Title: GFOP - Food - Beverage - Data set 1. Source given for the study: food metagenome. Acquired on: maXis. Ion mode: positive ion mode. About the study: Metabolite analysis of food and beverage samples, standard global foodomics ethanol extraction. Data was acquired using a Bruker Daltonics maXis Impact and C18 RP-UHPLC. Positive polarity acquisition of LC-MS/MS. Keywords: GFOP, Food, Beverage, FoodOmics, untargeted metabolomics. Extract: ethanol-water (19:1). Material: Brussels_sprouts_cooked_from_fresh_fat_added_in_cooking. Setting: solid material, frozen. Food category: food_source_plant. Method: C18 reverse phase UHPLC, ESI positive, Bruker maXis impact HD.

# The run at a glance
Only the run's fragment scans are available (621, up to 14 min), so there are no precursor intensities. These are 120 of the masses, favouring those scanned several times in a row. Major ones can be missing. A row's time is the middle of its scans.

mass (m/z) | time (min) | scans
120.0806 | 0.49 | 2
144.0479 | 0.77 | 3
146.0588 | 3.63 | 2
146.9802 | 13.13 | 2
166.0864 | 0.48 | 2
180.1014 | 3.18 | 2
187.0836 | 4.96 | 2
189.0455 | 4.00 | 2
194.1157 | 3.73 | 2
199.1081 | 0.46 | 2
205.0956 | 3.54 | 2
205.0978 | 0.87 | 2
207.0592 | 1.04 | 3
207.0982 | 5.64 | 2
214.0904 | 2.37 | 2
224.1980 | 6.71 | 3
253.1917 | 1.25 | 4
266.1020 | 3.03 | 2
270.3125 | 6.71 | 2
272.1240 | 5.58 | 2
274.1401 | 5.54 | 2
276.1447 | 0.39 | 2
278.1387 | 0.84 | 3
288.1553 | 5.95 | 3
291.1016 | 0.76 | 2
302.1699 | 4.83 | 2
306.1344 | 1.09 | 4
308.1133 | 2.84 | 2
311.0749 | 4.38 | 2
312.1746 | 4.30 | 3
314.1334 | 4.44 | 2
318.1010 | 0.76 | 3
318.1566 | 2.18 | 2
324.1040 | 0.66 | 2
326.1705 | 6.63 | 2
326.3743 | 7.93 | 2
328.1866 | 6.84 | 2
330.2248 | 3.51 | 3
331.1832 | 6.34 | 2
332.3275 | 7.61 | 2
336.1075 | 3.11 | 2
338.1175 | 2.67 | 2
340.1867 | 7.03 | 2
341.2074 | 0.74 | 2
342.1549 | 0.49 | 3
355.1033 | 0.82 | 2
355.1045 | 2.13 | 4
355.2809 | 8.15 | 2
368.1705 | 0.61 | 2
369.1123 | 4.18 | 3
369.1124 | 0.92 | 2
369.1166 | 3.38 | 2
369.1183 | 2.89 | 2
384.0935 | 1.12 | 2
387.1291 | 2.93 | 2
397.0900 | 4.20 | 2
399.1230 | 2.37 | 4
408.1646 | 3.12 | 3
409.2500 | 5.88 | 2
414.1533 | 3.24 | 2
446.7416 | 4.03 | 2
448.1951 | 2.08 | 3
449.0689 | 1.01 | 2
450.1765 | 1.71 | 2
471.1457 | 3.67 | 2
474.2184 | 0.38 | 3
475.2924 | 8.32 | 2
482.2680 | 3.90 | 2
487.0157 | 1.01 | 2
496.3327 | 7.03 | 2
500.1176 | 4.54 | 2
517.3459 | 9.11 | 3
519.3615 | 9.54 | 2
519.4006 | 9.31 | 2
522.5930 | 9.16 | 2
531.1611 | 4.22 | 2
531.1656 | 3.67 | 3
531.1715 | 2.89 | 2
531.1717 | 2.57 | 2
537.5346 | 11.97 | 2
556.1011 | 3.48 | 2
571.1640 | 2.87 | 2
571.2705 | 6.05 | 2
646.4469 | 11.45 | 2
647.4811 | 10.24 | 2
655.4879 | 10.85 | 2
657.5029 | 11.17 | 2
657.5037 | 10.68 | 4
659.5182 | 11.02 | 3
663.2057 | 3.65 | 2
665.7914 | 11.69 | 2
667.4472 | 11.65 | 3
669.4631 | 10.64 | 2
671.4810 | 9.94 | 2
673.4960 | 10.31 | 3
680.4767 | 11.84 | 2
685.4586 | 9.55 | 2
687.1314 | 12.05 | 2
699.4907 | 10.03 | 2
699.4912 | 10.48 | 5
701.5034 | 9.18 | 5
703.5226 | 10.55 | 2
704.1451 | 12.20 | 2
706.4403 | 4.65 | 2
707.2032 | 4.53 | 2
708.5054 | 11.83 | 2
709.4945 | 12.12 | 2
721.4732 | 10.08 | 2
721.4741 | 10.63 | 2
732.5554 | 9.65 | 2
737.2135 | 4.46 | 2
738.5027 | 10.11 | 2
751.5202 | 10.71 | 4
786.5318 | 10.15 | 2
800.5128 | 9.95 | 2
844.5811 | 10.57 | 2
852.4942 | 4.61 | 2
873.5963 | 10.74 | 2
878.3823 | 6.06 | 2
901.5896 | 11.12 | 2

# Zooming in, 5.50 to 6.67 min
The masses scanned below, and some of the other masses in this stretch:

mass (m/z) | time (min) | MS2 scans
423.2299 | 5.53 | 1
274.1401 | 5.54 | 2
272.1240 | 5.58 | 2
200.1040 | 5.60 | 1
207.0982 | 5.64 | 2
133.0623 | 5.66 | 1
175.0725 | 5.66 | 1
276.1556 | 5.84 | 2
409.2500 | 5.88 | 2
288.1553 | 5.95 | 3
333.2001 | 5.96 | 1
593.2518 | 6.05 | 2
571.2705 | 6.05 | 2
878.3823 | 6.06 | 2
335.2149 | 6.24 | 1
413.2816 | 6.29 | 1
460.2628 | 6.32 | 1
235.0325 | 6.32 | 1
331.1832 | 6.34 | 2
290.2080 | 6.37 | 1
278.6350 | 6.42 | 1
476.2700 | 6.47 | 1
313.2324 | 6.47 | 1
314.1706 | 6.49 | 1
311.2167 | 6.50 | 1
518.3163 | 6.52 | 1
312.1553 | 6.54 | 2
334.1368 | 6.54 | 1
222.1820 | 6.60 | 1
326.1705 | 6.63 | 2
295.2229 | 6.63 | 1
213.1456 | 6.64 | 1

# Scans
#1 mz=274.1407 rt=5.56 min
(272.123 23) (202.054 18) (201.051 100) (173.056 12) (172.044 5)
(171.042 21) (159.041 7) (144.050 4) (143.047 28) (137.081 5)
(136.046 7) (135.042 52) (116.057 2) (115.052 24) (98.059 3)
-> Ion formula probably C16H20NO3+. A better scan would help confirm this. Much of the strong signal is not assigned to this ion.

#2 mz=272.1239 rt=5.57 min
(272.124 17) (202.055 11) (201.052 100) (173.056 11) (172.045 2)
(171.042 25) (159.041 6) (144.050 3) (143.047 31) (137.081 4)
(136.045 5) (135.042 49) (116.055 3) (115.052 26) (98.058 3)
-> The ion is C16H18NO3+. Much of the strong signal is not assigned to this ion.

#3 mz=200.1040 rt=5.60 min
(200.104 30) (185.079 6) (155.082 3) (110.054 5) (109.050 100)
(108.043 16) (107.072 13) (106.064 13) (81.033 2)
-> The ion is C13H14NO+. Much of the strong signal is not assigned to this ion.

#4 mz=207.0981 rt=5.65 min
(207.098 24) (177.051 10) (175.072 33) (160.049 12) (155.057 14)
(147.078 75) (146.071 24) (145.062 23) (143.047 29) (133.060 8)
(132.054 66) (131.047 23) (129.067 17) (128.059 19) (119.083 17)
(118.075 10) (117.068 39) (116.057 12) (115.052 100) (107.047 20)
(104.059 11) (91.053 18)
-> Ion formula probably C10H16NaO3+. This spectrum alone may not be enough to confirm it. Confidence 0.54.
Peaks: 145.062 C8H10NaO+ (loss of C2H6O2); 147.078 C8H12NaO+ (loss of C2H4O2); 175.072 C9H12NaO2+ (loss of CH4O); 177.051 C8H10NaO3+ (loss of C2H6); 207.098 C10H16NaO3+ (precursor)

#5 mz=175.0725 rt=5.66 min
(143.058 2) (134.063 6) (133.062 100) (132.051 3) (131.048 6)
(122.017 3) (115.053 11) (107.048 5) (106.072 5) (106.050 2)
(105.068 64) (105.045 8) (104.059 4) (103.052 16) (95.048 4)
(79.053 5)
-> The ion is C11H11O2+. Much of the strong signal is not assigned to this ion.

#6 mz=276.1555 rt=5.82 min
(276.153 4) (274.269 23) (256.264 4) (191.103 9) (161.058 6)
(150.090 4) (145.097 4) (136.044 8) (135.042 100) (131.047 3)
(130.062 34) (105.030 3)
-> The ion is C16H22NO3+. A better scan would help confirm this. Much of the strong signal is not assigned to this ion.

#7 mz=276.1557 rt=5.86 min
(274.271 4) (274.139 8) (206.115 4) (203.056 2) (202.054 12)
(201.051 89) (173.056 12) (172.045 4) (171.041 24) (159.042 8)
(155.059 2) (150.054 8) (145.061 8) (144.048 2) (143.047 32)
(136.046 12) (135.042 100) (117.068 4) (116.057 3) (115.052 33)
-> The ion is C16H22NO3+. Much of the strong signal is not assigned to this ion.

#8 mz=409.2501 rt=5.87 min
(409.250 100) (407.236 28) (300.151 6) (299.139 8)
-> Ion formula probably C21H38NaO6+. A better scan would help confirm this.

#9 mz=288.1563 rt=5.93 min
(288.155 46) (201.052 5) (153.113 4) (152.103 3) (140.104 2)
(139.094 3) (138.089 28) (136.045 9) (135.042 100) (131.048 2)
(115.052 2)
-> Likely Piperanine, O=C(C=CCCc1ccc2c(c1)OCO2)N1CCCCC1 (C17H21NO3, [M+H]+). Confidence 0.84. Class: Benzodioxoles.
Chance of each structure for C17H21NO3 [M+H]+: Piperanine, O=C(C=CCCc1ccc2c(c1)OCO2)N1CCCCC1: 0.84; something else: 0.16
Peaks: 135.042 C8H7O2+ methylenedioxybenzyl or methoxybenzoyl; 138.089 C8H12NO+ (piece *C=CC(=O)N1CCCCC1); 201.052 C12H9O3+ (loss of C5H13N)

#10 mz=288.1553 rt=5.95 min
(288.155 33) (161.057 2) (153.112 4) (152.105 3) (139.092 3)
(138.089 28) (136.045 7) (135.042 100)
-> Ion formula probably C15H23NNaO3+. Confidence 0.72.
Peaks: 135.042 C6H8NaO2+; 138.089 C6H13NNaO+; 288.155 C15H23NNaO3+ (precursor)

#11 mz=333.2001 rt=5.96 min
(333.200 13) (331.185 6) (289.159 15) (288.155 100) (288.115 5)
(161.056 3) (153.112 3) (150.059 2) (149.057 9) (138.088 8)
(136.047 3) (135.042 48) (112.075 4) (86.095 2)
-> Ion formula probably C18H30NaO4+. A better scan would help confirm this. Much of the strong signal is not assigned to this ion.

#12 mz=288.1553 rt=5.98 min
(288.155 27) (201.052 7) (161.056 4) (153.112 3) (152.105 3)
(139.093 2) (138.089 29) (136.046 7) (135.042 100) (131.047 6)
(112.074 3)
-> The ion is C17H22NO3+. Much of the strong signal is not assigned to this ion.

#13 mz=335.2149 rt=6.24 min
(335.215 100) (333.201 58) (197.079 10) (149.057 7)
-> Ion formula probably C18H32NaO4+. A better scan would help confirm this.

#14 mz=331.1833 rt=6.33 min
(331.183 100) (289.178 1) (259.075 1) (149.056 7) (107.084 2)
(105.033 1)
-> Ion formula probably C18H28NaO4+. Another ion of the same compound would help confirm this. Confidence 0.79.
Peaks: 105.033 C7H5O+; 149.056 C7H10NaO2+; 331.183 C18H28NaO4+ (precursor)

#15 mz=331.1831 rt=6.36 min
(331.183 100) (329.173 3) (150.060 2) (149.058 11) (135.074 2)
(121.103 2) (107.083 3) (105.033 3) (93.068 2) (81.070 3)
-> Ion formula probably C18H28NaO4+. Another ion of the same compound would help confirm this. Confidence 0.58.
Peaks: 81.070 C6H9+; 105.033 C7H5O+

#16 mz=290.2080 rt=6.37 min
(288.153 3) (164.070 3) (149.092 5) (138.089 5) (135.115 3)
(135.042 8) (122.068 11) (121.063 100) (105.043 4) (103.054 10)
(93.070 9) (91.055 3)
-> The ion is C18H28NO2+. Confidence 1.00.
Peaks: 93.070 C7H9+; 103.054 C8H7+; 121.063 C8H9O+

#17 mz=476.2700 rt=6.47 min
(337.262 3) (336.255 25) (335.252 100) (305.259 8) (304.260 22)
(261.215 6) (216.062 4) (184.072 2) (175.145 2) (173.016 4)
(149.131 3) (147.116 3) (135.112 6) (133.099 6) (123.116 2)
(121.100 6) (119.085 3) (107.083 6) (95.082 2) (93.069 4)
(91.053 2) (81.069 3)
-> Ion formula probably C23H43NO7P+. A better scan would help confirm this. Confidence 0.81.
Peaks: 93.069 C7H9+; 121.100 C9H13+; 133.099 C10H13+

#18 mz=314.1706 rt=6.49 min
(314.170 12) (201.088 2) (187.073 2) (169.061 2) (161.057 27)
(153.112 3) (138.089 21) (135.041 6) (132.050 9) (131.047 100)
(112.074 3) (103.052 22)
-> Ion formula probably C19H24NO3+. A better scan would help confirm this. Much of the strong signal is not assigned to this ion.

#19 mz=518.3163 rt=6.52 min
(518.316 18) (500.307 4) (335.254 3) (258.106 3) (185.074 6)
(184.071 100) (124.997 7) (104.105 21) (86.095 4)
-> Tentatively the lipid LPC 18:3 (C26H48NO7P, [M+H]+). A better scan would help confirm this. Confidence 0.59.
Peaks: 86.095 C5H12N+; 104.105 C5H14NO+; 184.071 C5H15NO4P+

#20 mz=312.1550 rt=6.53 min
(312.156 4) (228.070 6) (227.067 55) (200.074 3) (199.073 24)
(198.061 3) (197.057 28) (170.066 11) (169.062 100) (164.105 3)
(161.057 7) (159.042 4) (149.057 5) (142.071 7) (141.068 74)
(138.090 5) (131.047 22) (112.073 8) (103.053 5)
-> Ion formula probably C19H22NO3+. A better scan would help confirm this. Much of the strong signal is not assigned to this ion.

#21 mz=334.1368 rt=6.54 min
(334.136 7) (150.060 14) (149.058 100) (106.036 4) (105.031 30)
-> Tentatively Piperettine, O=C(C=CC=CC=Cc1ccc2c(c1)OCO2)N1CCCCC1 (C19H21NO3, [M+Na]+). Confidence 0.54. Class: Benzodioxoles. Another ion of the same compound would help confirm this.

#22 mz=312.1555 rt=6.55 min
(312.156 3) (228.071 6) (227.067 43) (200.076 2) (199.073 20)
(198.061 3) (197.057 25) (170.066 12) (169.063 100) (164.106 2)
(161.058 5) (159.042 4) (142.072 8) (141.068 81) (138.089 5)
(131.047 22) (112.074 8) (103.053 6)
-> Elutes with scan 21, and together they fit one molecule, C19H21NO3, as [M+Na]+ there and [M+H]+ here. The ion is then C19H22NO3+.
Peaks: 103.053 C8H7+; 112.074 C6H10NO+; 131.047 C9H7O+; 138.089 C8H12NO+; 141.068 C11H9+; 161.058 C10H9O2+; 169.063 C12H9O+; 197.057 C13H9O2+; 199.073 C13H11O2+; 227.067 C14H11O3+ (loss of C5H11N); 312.156 C19H22NO3+ (precursor)

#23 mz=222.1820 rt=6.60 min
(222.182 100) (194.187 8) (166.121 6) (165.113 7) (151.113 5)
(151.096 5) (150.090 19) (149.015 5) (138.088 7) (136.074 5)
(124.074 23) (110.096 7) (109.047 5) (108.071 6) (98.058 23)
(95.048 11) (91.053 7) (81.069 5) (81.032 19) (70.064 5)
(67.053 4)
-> Likely the lipid FA 10:2 amide of pyrrolidine (C14H23NO, [M+H]+). Confidence 0.78.
Peaks: 67.053 C5H7+; 70.064 C4H8N+; 81.032 C5H5O+; 81.069 C6H9+; 91.053 C7H7+; 95.048 C6H7O+; 98.058 C5H8NO+; 110.096 C7H12N+; 124.074 C7H10NO+ (loss of C7H14); 136.074 C8H10NO+ (loss of C6H14); 150.090 C9H12NO+ (loss of C5H12); 151.113 C10H15O+ (loss of C4H9N); 166.121 C10H16NO+ (loss of C4H8)

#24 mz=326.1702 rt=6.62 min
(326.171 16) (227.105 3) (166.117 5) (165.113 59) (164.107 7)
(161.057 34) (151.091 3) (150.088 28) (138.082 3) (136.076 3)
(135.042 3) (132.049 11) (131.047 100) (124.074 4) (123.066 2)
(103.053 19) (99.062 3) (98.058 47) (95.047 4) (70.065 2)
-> The ion is C20H24NO3+. A better scan would help confirm this. Much of the strong signal is not assigned to this ion.

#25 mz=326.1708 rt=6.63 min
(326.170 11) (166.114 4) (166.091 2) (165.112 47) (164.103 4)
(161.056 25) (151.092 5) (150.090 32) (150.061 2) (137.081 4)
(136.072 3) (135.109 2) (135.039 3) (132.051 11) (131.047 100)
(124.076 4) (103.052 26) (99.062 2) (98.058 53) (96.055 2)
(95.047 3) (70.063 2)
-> Tentatively O=C(C=CC=CCCC=Cc1ccc2c(c1)OCO2)N1CCCC1 (C20H23NO3, [M+H]+). Confidence 0.70. Class: Benzodioxoles.
Chance of each structure for C20H23NO3 [M+H]+: O=C(C=CC=CCCC=Cc1ccc2c(c1)OCO2)N1CCCC1: 0.70; something else: 0.30
Peaks: 98.058 C5H8NO+; 103.052 C8H7+; 131.047 C9H7O+; 150.090 C9H12NO+

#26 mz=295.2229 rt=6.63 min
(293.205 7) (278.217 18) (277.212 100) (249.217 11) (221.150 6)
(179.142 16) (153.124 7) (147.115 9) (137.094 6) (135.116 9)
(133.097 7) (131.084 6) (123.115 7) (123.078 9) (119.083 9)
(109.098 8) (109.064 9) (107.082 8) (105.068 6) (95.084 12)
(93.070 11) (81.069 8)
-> The ion is C18H31O3+. A better scan would help confirm this.

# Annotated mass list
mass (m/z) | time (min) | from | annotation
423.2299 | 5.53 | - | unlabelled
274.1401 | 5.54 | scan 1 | tentatively C16H20NO3+ (the spectrum may be mixed)
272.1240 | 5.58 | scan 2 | probably C16H18NO3+ (the spectrum may be mixed)
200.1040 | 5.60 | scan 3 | probably C13H14NO+ (the spectrum may be mixed)
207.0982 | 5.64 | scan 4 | tentatively C10H16NaO3+
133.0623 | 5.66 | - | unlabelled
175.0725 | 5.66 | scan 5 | probably C11H11O2+ (the spectrum may be mixed)
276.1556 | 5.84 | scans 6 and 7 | probably C16H22NO3+ (the spectrum may be mixed)
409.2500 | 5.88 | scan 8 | tentatively C21H38NaO6+
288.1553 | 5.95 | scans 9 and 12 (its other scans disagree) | likely Piperanine, C17H21NO3 [M+H]+
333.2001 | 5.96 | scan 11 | tentatively C18H30NaO4+ (the spectrum may be mixed)
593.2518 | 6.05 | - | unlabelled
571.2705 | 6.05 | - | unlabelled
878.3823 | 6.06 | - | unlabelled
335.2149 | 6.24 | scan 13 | tentatively C18H32NaO4+
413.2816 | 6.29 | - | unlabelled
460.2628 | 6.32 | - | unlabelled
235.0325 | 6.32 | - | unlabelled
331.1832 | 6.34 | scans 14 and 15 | tentatively C18H28NaO4+
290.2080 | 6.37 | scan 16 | C18H28NO2+
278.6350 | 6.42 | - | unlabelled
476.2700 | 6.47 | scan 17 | tentatively C23H43NO7P+
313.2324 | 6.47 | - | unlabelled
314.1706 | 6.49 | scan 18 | tentatively C19H24NO3+ (the spectrum may be mixed)
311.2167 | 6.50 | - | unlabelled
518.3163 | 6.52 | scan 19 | tentatively LPC 18:3, C26H48NO7P [M+H]+
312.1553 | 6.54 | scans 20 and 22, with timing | probably [M+H]+ of the molecule that gives 334.1368 (tentatively Piperettine)
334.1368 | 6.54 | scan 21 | tentatively Piperettine, C19H21NO3 [M+Na]+
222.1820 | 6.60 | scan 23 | likely FA 10:2 amide of pyrrolidine, C14H23NO [M+H]+
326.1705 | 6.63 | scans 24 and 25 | tentatively O=C(C=CC=CCCC=Cc1ccc2c(c1)OCO2)N1CCCC1, C20H23NO3 [M+H]+
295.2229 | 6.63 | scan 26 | probably C18H31O3+
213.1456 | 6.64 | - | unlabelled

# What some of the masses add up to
- At 6.54 min, 2 masses probably come from one molecule, tentatively Piperettine (C19H21NO3): 334.1368 [M+Na]+ and 312.1553 [M+H]+.